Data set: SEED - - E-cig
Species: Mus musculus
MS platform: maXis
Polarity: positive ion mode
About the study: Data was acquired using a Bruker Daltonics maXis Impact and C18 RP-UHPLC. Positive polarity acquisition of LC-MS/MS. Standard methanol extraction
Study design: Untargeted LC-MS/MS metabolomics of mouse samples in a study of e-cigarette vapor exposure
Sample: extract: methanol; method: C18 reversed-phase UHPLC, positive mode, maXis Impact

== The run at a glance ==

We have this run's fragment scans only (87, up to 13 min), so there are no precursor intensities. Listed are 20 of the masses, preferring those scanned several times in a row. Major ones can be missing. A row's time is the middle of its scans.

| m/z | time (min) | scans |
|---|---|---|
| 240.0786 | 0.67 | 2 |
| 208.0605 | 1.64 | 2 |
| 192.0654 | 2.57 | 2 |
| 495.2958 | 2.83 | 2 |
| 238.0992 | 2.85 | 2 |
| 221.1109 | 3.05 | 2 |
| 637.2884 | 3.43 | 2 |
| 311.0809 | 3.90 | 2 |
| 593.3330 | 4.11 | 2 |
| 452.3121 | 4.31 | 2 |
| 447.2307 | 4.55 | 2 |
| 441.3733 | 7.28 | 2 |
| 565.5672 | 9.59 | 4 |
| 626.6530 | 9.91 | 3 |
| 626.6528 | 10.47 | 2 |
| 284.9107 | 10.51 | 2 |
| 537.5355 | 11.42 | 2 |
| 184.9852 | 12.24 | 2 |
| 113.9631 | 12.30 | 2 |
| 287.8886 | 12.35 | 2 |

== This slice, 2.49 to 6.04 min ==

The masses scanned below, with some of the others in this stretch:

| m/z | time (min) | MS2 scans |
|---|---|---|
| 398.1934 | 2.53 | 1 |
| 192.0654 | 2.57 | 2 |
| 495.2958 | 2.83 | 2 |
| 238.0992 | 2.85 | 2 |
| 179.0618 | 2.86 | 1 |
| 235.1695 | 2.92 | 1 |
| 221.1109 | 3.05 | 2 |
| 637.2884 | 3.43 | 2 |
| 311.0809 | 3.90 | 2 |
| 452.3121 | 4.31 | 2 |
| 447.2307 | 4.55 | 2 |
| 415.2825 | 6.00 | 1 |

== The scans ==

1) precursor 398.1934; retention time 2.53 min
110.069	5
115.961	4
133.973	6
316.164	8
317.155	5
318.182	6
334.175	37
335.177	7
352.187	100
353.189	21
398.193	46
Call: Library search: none. Formula candidates: C21H29NNaO5+ 0.12. Mass differences fit CH2O2 to 352.187, CH2O2 + H2O to 334.175.

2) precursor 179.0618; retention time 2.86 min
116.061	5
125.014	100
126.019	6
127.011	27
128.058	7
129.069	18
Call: Composition C11H12Cl+; not identified further. A better scan would help confirm this.

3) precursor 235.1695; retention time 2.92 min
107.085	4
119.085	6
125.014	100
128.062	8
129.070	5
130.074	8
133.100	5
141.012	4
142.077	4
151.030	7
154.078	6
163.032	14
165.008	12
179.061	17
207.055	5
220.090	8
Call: Tentative composition C15H23O2+. The call may need more than this one scan. Much of the strong signal is not assigned to this ion.

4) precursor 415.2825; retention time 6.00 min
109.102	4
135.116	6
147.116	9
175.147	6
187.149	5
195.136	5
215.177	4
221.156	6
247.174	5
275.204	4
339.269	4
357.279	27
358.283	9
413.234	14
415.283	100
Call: Likely Deoxycholic acid, CC(CCC(=O)O)C1CCC2C3CCC4CC(O)CCC4(C)C3CC(O)C12C or a close isomer (C24H40O4, [M+Na]+). Estimated probability 0.84.
Structure candidates for C24H40O4 [M+Na]+, most likely first:
- 0.32 Deoxycholic acid, CC(CCC(=O)O)C1CCC2C3CCC4CC(O)CCC4(C)C3CC(O)C12C
- 0.08 CC(CCC(=O)O)C1CCC2C3CCC4CC(O)CCC4(C)C3C(O)CC12C
- 0.04 CC(CCC(=O)O)C1CC(O)C2C3CCC4CC(O)CCC4(C)C3CCC12C
- 0.04 Avideoxycholic acid, CC(CCC(=O)O)C1C(O)CC2C3CCC4CC(O)CCC4(C)C3CCC21C
- 0.03 1beta,3alpha-Dihydroxy-5beta-cholan-24-oic Acid, CC(CCC(=O)O)C1CCC2C3CCC4CC(O)CC(O)C4(C)C3CCC12C
- 0.49 not listed
Peak formulas, by exact mass:
- 135.116: C10H15+
- 147.116: C11H15+
- 175.147: C13H19+
- 195.136: C10H20NaO2+
- 357.279: C24H37O2+
- 415.283: C24H40NaO4+ (precursor)

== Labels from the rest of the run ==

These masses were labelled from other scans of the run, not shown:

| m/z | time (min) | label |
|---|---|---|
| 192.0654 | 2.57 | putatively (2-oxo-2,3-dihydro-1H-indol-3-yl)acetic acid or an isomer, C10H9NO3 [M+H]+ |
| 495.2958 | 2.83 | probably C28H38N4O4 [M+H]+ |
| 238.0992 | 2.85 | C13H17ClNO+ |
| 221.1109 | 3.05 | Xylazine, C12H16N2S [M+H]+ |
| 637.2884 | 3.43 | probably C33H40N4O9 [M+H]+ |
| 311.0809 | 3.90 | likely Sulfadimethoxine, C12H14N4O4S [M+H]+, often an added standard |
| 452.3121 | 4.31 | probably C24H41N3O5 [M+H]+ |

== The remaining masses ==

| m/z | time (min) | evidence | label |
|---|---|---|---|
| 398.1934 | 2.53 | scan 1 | unassigned |
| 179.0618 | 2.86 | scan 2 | probably C11H12Cl+ |
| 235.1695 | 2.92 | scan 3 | tentatively C15H23O2+ (the spectrum may be mixed) |
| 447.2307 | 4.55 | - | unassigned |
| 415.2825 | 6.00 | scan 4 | likely Deoxycholic acid or an isomer, C24H40O4 [M+Na]+ |